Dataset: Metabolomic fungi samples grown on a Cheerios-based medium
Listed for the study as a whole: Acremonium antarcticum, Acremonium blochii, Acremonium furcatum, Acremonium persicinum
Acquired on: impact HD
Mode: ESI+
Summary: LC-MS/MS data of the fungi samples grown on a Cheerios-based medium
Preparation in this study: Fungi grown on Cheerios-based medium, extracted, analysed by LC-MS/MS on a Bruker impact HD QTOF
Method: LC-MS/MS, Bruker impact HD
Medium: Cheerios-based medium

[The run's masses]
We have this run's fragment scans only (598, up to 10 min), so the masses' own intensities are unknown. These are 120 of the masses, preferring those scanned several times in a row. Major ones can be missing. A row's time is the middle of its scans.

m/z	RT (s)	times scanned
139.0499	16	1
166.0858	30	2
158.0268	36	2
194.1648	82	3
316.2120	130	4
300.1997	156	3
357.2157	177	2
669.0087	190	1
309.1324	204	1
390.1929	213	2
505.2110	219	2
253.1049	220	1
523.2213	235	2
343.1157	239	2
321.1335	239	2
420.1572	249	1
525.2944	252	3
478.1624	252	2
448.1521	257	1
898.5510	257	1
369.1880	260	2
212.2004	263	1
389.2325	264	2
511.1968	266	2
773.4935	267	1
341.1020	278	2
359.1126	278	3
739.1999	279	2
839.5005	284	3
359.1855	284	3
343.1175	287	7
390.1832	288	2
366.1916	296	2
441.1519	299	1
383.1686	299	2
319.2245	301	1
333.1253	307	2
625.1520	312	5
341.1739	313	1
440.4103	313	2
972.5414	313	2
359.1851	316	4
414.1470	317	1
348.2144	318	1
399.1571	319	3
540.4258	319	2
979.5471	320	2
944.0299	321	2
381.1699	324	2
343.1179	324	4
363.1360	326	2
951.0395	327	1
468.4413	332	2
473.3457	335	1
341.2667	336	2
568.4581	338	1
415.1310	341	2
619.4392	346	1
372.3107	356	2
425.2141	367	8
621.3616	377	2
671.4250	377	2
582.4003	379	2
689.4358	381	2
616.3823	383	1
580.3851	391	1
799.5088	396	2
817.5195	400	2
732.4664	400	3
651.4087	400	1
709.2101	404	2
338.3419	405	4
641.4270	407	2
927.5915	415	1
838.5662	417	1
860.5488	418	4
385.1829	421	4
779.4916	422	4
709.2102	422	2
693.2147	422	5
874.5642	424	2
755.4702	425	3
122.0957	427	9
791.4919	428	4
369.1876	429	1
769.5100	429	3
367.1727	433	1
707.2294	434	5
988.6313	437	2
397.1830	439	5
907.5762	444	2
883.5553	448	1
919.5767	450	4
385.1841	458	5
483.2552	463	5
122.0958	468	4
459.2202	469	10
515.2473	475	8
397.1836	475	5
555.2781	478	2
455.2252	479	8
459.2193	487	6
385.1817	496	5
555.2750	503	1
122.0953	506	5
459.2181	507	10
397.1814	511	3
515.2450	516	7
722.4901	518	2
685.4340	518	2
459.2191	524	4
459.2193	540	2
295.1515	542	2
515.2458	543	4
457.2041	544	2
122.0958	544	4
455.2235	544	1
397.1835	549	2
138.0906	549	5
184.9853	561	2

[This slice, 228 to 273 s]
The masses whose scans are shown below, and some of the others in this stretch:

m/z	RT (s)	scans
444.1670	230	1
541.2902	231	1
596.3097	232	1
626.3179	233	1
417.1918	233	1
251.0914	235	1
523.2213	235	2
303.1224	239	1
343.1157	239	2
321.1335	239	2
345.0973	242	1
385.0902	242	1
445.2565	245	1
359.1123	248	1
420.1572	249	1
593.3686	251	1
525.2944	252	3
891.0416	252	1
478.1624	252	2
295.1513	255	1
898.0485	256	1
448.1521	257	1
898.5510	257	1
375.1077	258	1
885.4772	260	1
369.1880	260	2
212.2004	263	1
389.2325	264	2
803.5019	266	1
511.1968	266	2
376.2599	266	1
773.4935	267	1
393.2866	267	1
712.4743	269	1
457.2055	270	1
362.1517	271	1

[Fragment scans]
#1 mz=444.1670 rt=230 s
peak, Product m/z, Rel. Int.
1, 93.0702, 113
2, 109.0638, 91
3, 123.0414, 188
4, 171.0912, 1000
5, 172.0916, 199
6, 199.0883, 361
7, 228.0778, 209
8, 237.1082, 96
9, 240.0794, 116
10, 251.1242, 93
Likely formula C24H21N5O4 ([M+H]+, ion C24H22N5O4+).
Peak assignments: 240.0794 C18H10N+; 228.0778 C14H12O3+•; 171.0912 C11H11N2+; 109.0638 C7H9O+; 93.0702 C7H9+

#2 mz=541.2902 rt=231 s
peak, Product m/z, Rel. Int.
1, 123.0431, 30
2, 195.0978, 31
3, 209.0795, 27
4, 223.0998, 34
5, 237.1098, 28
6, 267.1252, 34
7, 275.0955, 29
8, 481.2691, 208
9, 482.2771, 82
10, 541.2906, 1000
Precursor loses C2H4O2 to 481.2691. Formula: undetermined. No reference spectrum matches.

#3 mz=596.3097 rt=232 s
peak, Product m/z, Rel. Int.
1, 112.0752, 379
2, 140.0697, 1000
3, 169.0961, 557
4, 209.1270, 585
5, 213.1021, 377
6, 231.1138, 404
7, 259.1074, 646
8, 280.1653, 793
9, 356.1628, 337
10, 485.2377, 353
Tentative composition C31H42N5O7+. This ion alone may not settle the call.
Peak assignments: 485.2377 C25H33N4O6+ (C6H9NO lost); 356.1628 C24H22NO2+; 280.1653 C14H22N3O3+; 259.1074 C14H15N2O3+; 213.1021 C13H13N2O+; 169.0961 C8H13N2O2+; 140.0697 C7H10NO2+; 112.0752 C6H10NO+

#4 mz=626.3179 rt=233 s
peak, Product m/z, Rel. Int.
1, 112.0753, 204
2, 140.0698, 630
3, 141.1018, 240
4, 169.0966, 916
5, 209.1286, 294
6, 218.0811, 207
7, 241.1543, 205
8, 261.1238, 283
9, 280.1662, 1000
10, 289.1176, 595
Likely formula C32H43N5O8 ([M+H]+, ion C32H44N5O8+). Likely class: Peptidomimetics.
Peak assignments: 289.1176 C15H17N2O4+; 280.1662 C16H24O4+•; 241.1543 C12H21N2O3+; 218.0811 C12H12NO3+; 209.1286 C11H17N2O2+; 169.0966 C8H13N2O2+; 141.1018 C7H13N2O+; 140.0698 C7H10NO2+; 112.0753 C6H10NO+

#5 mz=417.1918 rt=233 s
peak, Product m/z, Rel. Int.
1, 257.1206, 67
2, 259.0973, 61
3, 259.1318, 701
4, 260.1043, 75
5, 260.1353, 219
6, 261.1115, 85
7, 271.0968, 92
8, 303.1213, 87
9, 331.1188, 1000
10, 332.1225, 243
Formula: undetermined. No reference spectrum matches.

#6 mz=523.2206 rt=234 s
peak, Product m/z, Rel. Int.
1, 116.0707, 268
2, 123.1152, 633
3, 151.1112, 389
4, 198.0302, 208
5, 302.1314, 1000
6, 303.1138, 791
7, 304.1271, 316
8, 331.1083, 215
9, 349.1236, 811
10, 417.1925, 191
By mass alone: 151.1112 C10H15O+, 116.0707 C5H10NO2+. Formula: undetermined. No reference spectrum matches.

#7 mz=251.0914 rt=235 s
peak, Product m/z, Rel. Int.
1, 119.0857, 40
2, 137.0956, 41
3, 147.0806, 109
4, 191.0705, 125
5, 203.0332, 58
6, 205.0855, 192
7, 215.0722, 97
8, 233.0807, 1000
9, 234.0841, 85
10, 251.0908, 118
Best structure, with high confidence: Citrinin, CC1=C2C(=COC(C)C2C)C(=O)C(C(=O)O)=C1O (C13H14O5, [M+H]+). Likely class: Benzopyrans.
Possible structures for C13H14O5 [M+H]+ (probability): Citrinin, CC1=C2C(=COC(C)C2C)C(=O)C(C(=O)O)=C1O (0.98); something else (0.02)
Peak assignments: 251.0908 C13H15O5+ precursor; 233.0807 C13H13O4+ (H2O lost); 205.0855 C12H13O3+ (CH2O2 lost); 203.0332 C11H7O4+; 191.0705 C11H11O3+ (C2H4O2 lost); 147.0806 C10H11O+ (C3H4O4 lost); 137.0956 C9H13O+ (C4H2O4 lost)

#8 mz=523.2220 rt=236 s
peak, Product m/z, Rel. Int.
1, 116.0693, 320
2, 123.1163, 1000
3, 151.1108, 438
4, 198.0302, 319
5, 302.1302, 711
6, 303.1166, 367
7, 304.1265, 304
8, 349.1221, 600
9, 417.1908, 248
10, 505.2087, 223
Level 4: C25H27FN8O4 | [M+H]+.
Peak assignments: 505.2087 C25H26FN8O3+ (H2O lost); 304.1265 C13H16N6O3+•; 151.1108 C10H15O+; 123.1163 C9H15+

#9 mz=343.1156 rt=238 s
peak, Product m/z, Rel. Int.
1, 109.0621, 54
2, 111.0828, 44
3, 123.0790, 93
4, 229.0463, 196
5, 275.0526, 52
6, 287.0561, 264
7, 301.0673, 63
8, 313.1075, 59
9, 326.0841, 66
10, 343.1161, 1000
Tentative composition C17H20NaO6+.

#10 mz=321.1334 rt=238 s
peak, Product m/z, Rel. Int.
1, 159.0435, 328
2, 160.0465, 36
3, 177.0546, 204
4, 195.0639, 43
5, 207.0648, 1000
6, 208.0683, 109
Neutral formula C17H20O6 ([M+H]+); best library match mycophenolic acid, SMILES COc1c(C)c2c(c(O)c1CC=C(C)CCC(=O)O)C(=O)OC2. Regioisomers cannot be ruled out by MS2.
Peak assignments: 207.0648 C11H11O4+ (*Cc1c(O)c2c(c(C)c1OC)COC2=O); 195.0639 C10H11O4+ (*c1c(O)c2c(c(C)c1OC)COC2=O); 177.0546 C10H9O3+ (C7H12O3 lost); 159.0435 C10H7O2+ (C7H14O4 lost)

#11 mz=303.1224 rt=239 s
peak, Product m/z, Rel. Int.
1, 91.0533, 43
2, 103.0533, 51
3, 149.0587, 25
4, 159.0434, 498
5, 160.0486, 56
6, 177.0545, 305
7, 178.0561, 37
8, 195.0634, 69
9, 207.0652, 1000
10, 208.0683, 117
Elutes with scan 10, and together they fit one molecule, C17H20O6, as [M+H]+ there and [M+H-H2O]+ here. Likely mycophenolic acid, COc1c(C)c2c(c(O)c1CC=C(C)CCC(=O)O)C(=O)OC2 (C17H20O6, [M+H-H2O]+). Likely class: Isocoumarans.
Possible structures for C17H20O6 [M+H-H2O]+ (probability): mycophenolic acid, COc1c(C)c2c(c(O)c1CC=C(C)CCC(=O)O)C(=O)OC2 (0.87); COc1c(C)c2c(c(O)c1CC=C(C)CCC(=O)O)CC(=O)O2 (0.03); something else (0.10)
Peak assignments: 207.0652 C11H11O4+ (*Cc1c(O)c2c(c(C)c1OC)COC2=O); 177.0545 C10H9O3+ (C7H10O2 lost); 159.0434 C10H7O2+ (C7H12O3 lost); 103.0533 C8H7+; 91.0533 C7H7+ benzyl/tropylium

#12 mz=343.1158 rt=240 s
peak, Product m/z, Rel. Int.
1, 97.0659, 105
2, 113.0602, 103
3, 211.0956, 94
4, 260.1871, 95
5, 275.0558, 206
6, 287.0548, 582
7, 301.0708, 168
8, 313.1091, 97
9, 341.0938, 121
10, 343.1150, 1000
Appears at about the same time as scan 10, and together they fit one molecule, C17H20O6, as [M+H]+ there and [M+Na]+ here. The ion is then C17H20NaO6+.

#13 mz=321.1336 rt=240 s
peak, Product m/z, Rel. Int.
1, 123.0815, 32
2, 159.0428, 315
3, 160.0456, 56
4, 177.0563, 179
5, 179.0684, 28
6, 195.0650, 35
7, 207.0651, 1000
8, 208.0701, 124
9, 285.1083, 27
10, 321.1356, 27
Tentative composition C17H21O6+. This ion alone may not settle the call.
Peak assignments: 321.1356 C17H21O6+ precursor; 207.0651 C11H11O4+ (C6H10O2 lost); 159.0428 C10H7O2+ (C7H14O4 lost)

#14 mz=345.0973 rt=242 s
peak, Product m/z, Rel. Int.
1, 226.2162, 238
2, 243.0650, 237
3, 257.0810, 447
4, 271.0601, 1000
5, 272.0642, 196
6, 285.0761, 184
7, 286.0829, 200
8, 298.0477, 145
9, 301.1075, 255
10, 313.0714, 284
C18H16O7, seen as [M+H]+. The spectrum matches Trypacidin, c12c(OC)cc(C)cc1OC1(C2=O)C(OC)=CC(=O)C=C1C(=O)OC (MSI level 2). Regioisomers cannot be ruled out by MS2. Compound class: Benzofurans.
Peak assignments: 301.1075 C17H17O5+ (CO2 lost); 298.0477 C16H10O6+•; 286.0829 C16H14O5+•; 285.0761 C16H13O5+ (*C1=CC(=O)C=C(OC)C12Oc1cc(C)cc(OC)c1C2=O); 271.0601 C15H11O5+ (C3H6O2 lost); 257.0810 C15H13O4+ (C3H4O3 lost); 243.0650 C14H11O4+ (C4H6O3 lost)

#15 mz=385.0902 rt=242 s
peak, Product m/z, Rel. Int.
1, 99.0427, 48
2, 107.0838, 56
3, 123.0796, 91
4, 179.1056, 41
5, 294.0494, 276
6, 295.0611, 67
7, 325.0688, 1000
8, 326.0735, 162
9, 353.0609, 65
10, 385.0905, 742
Likely methyl asterrate, COC(=O)c1cc(O)cc(OC)c1Oc1cc(C)cc(O)c1C(=O)OC (C18H18O8, [M+Na]+). Likely class: Benzene and substituted derivatives.
Possible structures for C18H18O8 [M+Na]+ (probability): methyl asterrate, COC(=O)c1cc(O)cc(OC)c1Oc1cc(C)cc(O)c1C(=O)OC (0.84); something else (0.16)
Peak assignments: 385.0905 C18H18NaO8+ precursor; 353.0609 C17H14NaO7+ (CH4O lost); 294.0494 C15H11NaO5+•; 179.1056 C11H15O2+; 123.0796 C8H11O+

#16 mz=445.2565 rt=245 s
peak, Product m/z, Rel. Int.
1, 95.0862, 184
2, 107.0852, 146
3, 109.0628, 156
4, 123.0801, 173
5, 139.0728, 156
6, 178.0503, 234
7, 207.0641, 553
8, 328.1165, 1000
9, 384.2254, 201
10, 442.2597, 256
Tentative composition C24H38NaO6+.

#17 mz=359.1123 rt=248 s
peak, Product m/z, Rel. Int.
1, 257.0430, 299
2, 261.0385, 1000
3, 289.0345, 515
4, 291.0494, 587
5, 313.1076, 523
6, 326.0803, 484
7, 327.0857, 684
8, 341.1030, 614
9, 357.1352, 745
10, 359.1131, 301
Ion formula C19H19O7+; adduct and structure open.
Peak assignments: 359.1131 C19H19O7+ precursor; 327.0857 C18H15O6+ (CH4O lost); 313.1076 C18H17O5+ (CH2O2 lost); 291.0494 C14H11O7+ (C5H8 lost); 289.0345 C14H9O7+ (C5H10 lost); 261.0385 C13H9O6+ (C6H10O lost); 257.0430 C14H9O5+ (C5H10O2 lost)

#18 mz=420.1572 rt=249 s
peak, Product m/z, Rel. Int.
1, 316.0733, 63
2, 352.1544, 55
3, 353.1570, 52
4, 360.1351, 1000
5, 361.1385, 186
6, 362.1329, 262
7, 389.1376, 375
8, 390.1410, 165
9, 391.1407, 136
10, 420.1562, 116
Precursor loses C2H4O2 to 360.1351. Formula candidates: C20H23FN3O6+ 0.90. If right, neutral C20H22FN3O6, [M+H]+. Under C20H23FN3O6+: fragments: 362.1329 C17H20N3O6+, 360.1351 C18H19FN3O4+, 352.1544 C18H23FNO5+. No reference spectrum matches.

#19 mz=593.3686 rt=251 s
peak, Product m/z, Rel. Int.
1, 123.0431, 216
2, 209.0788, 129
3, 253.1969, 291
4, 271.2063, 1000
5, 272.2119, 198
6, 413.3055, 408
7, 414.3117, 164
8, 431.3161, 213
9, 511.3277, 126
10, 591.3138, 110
Ion formula C33H53O9+; adduct and structure open.

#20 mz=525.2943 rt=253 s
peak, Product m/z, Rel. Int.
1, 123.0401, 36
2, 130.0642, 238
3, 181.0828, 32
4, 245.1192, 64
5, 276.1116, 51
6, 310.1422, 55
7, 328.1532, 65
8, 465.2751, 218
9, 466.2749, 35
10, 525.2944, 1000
By mass alone: 130.0642 C9H8N+. Possible markers: 130.0642 (indole methylene). Formula: undetermined. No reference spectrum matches.

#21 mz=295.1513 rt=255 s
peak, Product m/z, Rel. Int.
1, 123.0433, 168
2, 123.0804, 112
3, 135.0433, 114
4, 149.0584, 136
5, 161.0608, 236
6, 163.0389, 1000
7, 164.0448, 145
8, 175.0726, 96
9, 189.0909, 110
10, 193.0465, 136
By mass alone: 123.0804 C8H11O+. Formula: undetermined. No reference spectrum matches.

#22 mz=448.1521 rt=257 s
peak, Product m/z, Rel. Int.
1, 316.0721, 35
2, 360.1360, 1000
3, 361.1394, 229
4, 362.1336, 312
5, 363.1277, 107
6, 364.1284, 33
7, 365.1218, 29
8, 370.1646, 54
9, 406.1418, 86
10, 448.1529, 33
Formula candidates: C22H27NO7P+ 0.71. If right, neutral C22H26NO7P, [M+H]+. Under C22H27NO7P+: peaks explained: 406.1418 C20H25NO6P+, 360.1360 C19H23NO4P+. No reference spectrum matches.

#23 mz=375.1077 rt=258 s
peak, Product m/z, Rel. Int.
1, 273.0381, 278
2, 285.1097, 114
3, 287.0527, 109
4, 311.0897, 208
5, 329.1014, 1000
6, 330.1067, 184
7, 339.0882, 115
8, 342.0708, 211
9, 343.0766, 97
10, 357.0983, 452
Ion formula C19H19O8+; adduct and structure open. This ion alone may not settle the call.
Peak assignments: 329.1014 C18H17O6+ (CH2O2 lost); 311.0897 C18H15O5+ (CH2O2 + H2O lost); 273.0381 C14H9O6+ (C5H10O2 lost)

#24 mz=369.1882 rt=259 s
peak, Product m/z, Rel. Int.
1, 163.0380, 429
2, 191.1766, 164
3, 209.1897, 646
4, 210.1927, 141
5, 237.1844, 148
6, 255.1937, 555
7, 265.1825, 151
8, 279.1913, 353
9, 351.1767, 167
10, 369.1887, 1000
Tentatively 3-Hydroxytetradecane-1,3,4-tricarboxylate, CCCCCCCCCCC(C(=O)O)C(O)(CCC(=O)O)C(=O)O or a related isomer (C17H30O7, [M+Na]+). This scan alone may not settle the call.
Possible structures for C17H30O7 [M+Na]+ (probability): 3-Hydroxytetradecane-1,3,4-tricarboxylate, CCCCCCCCCCC(C(=O)O)C(O)(CCC(=O)O)C(=O)O (0.27); 2-hydroxytetradecane-1,2,3-tricarboxylic acid, CCCCCCCCCCCC(C(=O)O)C(O)(CC(=O)O)C(=O)O (0.09); something else (0.64)
Peak assignments: 369.1887 C17H30NaO7+ precursor; 351.1767 C17H28NaO6+ (H2O lost); 279.1913 C15H28NaO3+ (C2H2O4 lost); 237.1844 C15H25O2+ (C2H5NaO5 lost); 209.1897 C14H25O+ (C3H5NaO6 lost); 163.0380 C9H7O3+

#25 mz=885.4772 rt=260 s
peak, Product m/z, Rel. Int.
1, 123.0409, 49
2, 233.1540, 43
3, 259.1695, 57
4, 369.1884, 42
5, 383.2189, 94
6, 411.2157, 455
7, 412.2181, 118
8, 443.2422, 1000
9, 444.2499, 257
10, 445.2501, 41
Ion formula C52H69O12+; adduct and structure open.
Peak assignments: 445.2501 C33H33O+; 444.2499 C26H36O6+•; 443.2422 C26H35O6+; 411.2157 C25H31O5+; 369.1884 C19H29O7+; 259.1695 C17H23O2+

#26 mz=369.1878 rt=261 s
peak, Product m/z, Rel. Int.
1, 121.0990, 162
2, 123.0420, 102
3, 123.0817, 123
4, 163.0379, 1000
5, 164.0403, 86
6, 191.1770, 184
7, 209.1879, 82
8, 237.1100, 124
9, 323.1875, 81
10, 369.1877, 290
Tentatively 3-Hydroxytetradecane-1,3,4-tricarboxylate, CCCCCCCCCCC(C(=O)O)C(O)(CCC(=O)O)C(=O)O or a related isomer (C17H30O7, [M+Na]+). This scan alone may not settle the call.
Possible structures for C17H30O7 [M+Na]+ (probability): 3-Hydroxytetradecane-1,3,4-tricarboxylate, CCCCCCCCCCC(C(=O)O)C(O)(CCC(=O)O)C(=O)O (0.27); 2-hydroxytetradecane-1,2,3-tricarboxylic acid, CCCCCCCCCCCC(C(=O)O)C(O)(CC(=O)O)C(=O)O (0.09); something else (0.64)
Peak assignments: 369.1877 C17H30NaO7+ precursor; 237.1100 C11H18NaO4+ (C6H12O3 lost); 209.1879 C12H26NaO+ (C5H4O6 lost); 163.0379 C9H7O3+

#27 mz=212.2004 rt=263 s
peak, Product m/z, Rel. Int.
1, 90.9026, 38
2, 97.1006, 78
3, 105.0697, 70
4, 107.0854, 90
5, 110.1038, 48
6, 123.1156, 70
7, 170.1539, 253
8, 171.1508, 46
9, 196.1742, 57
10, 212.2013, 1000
Likely formula C13H25NO ([M+H]+, ion C13H26NO+). Likely class: Prenol lipids.
Possible structures for C13H25NO [M+H]+ (probability): N-Ethyl-4-menthane-3-carboxamide, CCNC(=O)C1CC(C)CCC1C(C)C (0.48); something else (0.52)
Peak assignments: 212.2013 C13H26NO+ precursor; 170.1539 C10H20NO+ (C3H6 lost); 123.1156 C9H15+ (C4H11NO lost); 107.0854 C8H11+; 105.0697 C8H9+; 97.1006 C7H13+ (C6H13NO lost)

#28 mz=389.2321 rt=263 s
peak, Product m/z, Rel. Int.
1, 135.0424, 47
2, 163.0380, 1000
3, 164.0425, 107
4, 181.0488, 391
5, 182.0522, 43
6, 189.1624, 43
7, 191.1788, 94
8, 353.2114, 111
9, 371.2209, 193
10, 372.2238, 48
Tentatively Mer-NF5003E, CC1CCC2C(C)(C)C(O)CCC2(C)C12Cc1c(O)cc(CO)c(C=O)c1O2 or a related isomer (C23H32O5, [M+H]+).
Possible structures for C23H32O5 [M+H]+ (probability): Mer-NF5003E, CC1CCC2C(C)(C)C(O)CCC2(C)C12Cc1c(O)cc(CO)c(C=O)c1O2 (0.36); Myrothecisin D, CC1CCC2C(=CCC(O)C2(C)C)C1(C)Cc1c(O)cc(CO)c(C=O)c1O (0.19); CC1CCC2C(C)(C)C(O)CCC2(C)C12Cc1c(cc(CO)c(C=O)c1O)O2 (0.13); something else (0.32)
Peak assignments: 371.2209 C23H31O4+ (H2O lost); 353.2114 C23H29O3+ (2 H2O lost); 191.1788 C14H23+ (C9H10O5 lost); 189.1624 C14H21+; 181.0488 C9H9O4+; 163.0380 C9H7O3+

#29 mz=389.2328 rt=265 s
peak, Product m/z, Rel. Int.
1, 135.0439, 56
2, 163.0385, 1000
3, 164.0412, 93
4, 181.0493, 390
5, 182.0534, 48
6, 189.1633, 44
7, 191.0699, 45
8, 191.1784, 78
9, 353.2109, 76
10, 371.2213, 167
Tentatively Mer-NF5003E, CC1CCC2C(C)(C)C(O)CCC2(C)C12Cc1c(O)cc(CO)c(C=O)c1O2 or a related isomer (C23H32O5, [M+H]+).
Possible structures for C23H32O5 [M+H]+ (probability): Mer-NF5003E, CC1CCC2C(C)(C)C(O)CCC2(C)C12Cc1c(O)cc(CO)c(C=O)c1O2 (0.36); Myrothecisin D, CC1CCC2C(=CCC(O)C2(C)C)C1(C)Cc1c(O)cc(CO)c(C=O)c1O (0.19); CC1CCC2C(C)(C)C(O)CCC2(C)C12Cc1c(cc(CO)c(C=O)c1O)O2 (0.13); something else (0.32)
Peak assignments: 371.2213 C23H31O4+ (H2O lost); 353.2109 C23H29O3+ (2 H2O lost); 191.1784 C14H23+ (C9H10O5 lost); 191.0699 C11H11O3+ (C12H22O2 lost); 189.1633 C14H21+; 181.0493 C9H9O4+; 163.0385 C9H7O3+; 135.0439 C8H7O2+

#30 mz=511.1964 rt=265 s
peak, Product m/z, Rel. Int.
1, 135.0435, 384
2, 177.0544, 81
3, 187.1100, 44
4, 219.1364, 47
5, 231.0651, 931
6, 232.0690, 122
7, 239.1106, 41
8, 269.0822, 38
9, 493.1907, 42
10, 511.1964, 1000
Tentatively Terreulactone A, COc1ccc(-c2cc3c(c(=O)o2)CC2(O)C(C)(CCC45OC(=O)C(OC)(C(=O)C24C)C5(C)C)O3)cc1 or a related isomer (C28H30O9, [M+H]+).
Possible structures for C28H30O9 [M+H]+ (probability): Terreulactone A, COc1ccc(-c2cc3c(c(=O)o2)CC2(O)C(C)(CCC45OC(=O)C(OC)(C(=O)C24C)C5(C)C)O3)cc1 (0.35); Millmerranone E, COc1ccc(-c2cc3c(c(=O)o2)CC2(O)C(C)(CCC4(O)C(C)(C)C5=C(OCO5)C(=O)C24C)O3)cc1 (0.23); something else (0.42)
Peak assignments: 511.1964 C28H31O9+ precursor; 231.0651 C13H11O4+; 219.1364 C14H19O2+; 177.0544 C10H9O3+; 135.0435 C8H7O2+

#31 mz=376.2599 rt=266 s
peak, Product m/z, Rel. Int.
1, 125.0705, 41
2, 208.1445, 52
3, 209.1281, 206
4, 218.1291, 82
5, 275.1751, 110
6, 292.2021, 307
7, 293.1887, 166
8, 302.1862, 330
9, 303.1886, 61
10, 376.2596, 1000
Ion formula C21H34N3O3+; adduct and structure open. Likely class: Benzene and substituted derivatives.
Peak assignments: 376.2596 C21H34N3O3+ precursor; 302.1862 C17H24N3O2+ (C4H10O lost); 292.2021 C16H26N3O2+ (C5H8O lost); 275.1751 C16H23N2O2+ (C5H11NO lost); 218.1291 C12H16N3O+ (C9H18O2 lost); 209.1281 C11H17N2O2+ (C10H17NO lost); 208.1445 C11H18N3O+ (C10H16O2 lost); 125.0705 C6H9N2O+

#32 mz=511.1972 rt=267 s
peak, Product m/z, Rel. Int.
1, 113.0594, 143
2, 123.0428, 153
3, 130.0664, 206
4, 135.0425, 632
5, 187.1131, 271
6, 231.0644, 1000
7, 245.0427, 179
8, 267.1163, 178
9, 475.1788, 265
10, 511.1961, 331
Ion formula C28H31O9+; adduct and structure open. This scan alone may not settle the call.

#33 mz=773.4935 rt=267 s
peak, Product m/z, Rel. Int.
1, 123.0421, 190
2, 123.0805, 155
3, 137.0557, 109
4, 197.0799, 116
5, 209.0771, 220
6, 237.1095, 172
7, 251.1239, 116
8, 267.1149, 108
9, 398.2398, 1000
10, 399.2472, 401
Tentatively CC(C)(C)C(=O)Nc1cc(NC(=O)C(C)(C)C)cc(NC(=O)C(C)(C)C)c1 (C21H33N3O3, [2M+Na]+). Likely class: Benzene and substituted derivatives. This ion alone may not settle the call.
Peak assignments: 123.0805 C8H11O+

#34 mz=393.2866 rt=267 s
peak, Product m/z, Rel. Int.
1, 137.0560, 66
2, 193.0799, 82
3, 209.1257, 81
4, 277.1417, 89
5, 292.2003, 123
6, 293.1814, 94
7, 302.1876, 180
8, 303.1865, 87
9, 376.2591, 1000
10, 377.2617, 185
Appears at about the same time as scan 33, and together they fit one molecule, C21H33N3O3, as [2M+Na]+ there and [M+NH4]+ here. Tentatively CC(C)(C)C(=O)Nc1cc(NC(=O)C(C)(C)C)cc(NC(=O)C(C)(C)C)c1 (C21H33N3O3, [M+NH4]+). Likely class: Benzene and substituted derivatives.
Possible structures for C21H33N3O3 [M+NH4]+ (probability): CC(C)(C)C(=O)Nc1cc(NC(=O)C(C)(C)C)cc(NC(=O)C(C)(C)C)c1 (0.63); N-[3,5-bis(2-methylbutanoylamino)phenyl]-2-methylbutanamide, CCC(C)C(=O)Nc1cc(NC(=O)C(C)CC)cc(NC(=O)C(C)CC)c1 (0.05); something else (0.32)
Peak assignments: 376.2591 C21H34N3O3+ (NH3 lost); 302.1876 C19H26O3+•; 292.2003 C16H26N3O2+ (C5H11NO lost)

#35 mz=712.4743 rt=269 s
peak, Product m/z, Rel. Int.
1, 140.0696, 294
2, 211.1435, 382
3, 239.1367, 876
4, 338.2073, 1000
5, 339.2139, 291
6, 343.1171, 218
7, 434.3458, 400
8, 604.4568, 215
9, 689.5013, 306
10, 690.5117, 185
Formula candidates: C37H66N3O10+ 0.29. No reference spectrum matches.

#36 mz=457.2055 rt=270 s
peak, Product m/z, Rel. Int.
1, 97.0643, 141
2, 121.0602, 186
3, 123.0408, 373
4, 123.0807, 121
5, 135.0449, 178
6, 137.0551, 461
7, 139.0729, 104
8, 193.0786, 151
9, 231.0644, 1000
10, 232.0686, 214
By mass alone: 123.0807 C8H11O+, 97.0643 C6H9O+. Formula: undetermined. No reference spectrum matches.

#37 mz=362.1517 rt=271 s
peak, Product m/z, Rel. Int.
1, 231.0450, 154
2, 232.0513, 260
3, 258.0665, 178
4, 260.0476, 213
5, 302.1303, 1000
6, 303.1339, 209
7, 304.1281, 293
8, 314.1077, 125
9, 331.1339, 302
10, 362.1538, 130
Precursor loses C2H4O2 to 302.1303. Formula candidates: C20H25ClNO3+ 0.09. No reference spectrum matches.

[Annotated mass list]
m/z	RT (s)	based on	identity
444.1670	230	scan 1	probably C24H21N5O4 [M+H]+
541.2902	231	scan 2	unknown
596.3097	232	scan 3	tentatively C31H42N5O7+
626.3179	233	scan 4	probably C32H43N5O8 [M+H]+
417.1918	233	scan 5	unknown
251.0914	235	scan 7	Citrinin, C13H14O5 [M+H]+
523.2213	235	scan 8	probably C25H27FN8O4 [M+H]+
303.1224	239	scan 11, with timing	probably [M+H-H2O]+ of the molecule that gives 321.1335 (putatively mycophenolic acid)
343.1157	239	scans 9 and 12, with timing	probably [M+Na]+ of the molecule that gives 321.1335 (putatively mycophenolic acid)
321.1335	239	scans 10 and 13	putatively mycophenolic acid, C17H20O6 [M+H]+
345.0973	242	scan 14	putatively Trypacidin, C18H16O7 [M+H]+
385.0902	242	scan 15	likely methyl asterrate, C18H18O8 [M+Na]+
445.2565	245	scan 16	tentatively C24H38NaO6+
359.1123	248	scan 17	C19H19O7+
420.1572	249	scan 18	unknown
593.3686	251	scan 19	probably C33H53O9+
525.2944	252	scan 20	unknown
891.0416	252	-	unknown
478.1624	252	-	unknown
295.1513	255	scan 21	unknown
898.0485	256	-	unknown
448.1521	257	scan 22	unknown
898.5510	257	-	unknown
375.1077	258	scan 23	probably C19H19O8+
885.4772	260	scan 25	C52H69O12+
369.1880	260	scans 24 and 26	tentatively 3-Hydroxytetradecane-1,3,4-tricarboxylate or an isomer, C17H30O7 [M+Na]+
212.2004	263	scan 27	probably C13H25NO [M+H]+
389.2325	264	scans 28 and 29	tentatively Mer-NF5003E or an isomer, C23H32O5 [M+H]+
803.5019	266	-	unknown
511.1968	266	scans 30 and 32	tentatively Terreulactone A or an isomer, C28H30O9 [M+H]+
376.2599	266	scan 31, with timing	probably [M+H]+ of the molecule that gives 393.2866 (C21H33N3O3), usually a lab contaminant
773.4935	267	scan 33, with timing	probably [2M+Na]+ of the molecule that gives 393.2866 (C21H33N3O3), usually a lab contaminant
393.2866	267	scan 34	tentatively CC(C)(C)C(=O)Nc1cc(NC(=O)C(C)(C)C)cc(NC(=O)C(C)(C)C)c1, C21H33N3O3 [M+NH4]+, usually a lab contaminant
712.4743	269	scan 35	unknown
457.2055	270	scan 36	unknown
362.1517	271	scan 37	unknown

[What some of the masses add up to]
- At 239 s, 3 masses probably come from one molecule, putatively mycophenolic acid (C17H20O6): 321.1335 [M+H]+, 343.1157 [M+Na]+ and 303.1224 [M+H-H2O]+.
- At 267 s, 3 masses probably come from one molecule, tentatively CC(C)(C)C(=O)Nc1cc(NC(=O)C(C)(C)C)cc(NC(=O)C(C)(C)C)c1 (C21H33N3O3), usually a lab contaminant: 393.2866 [M+NH4]+, 376.2599 [M+H]+ and 773.4935 [2M+Na]+.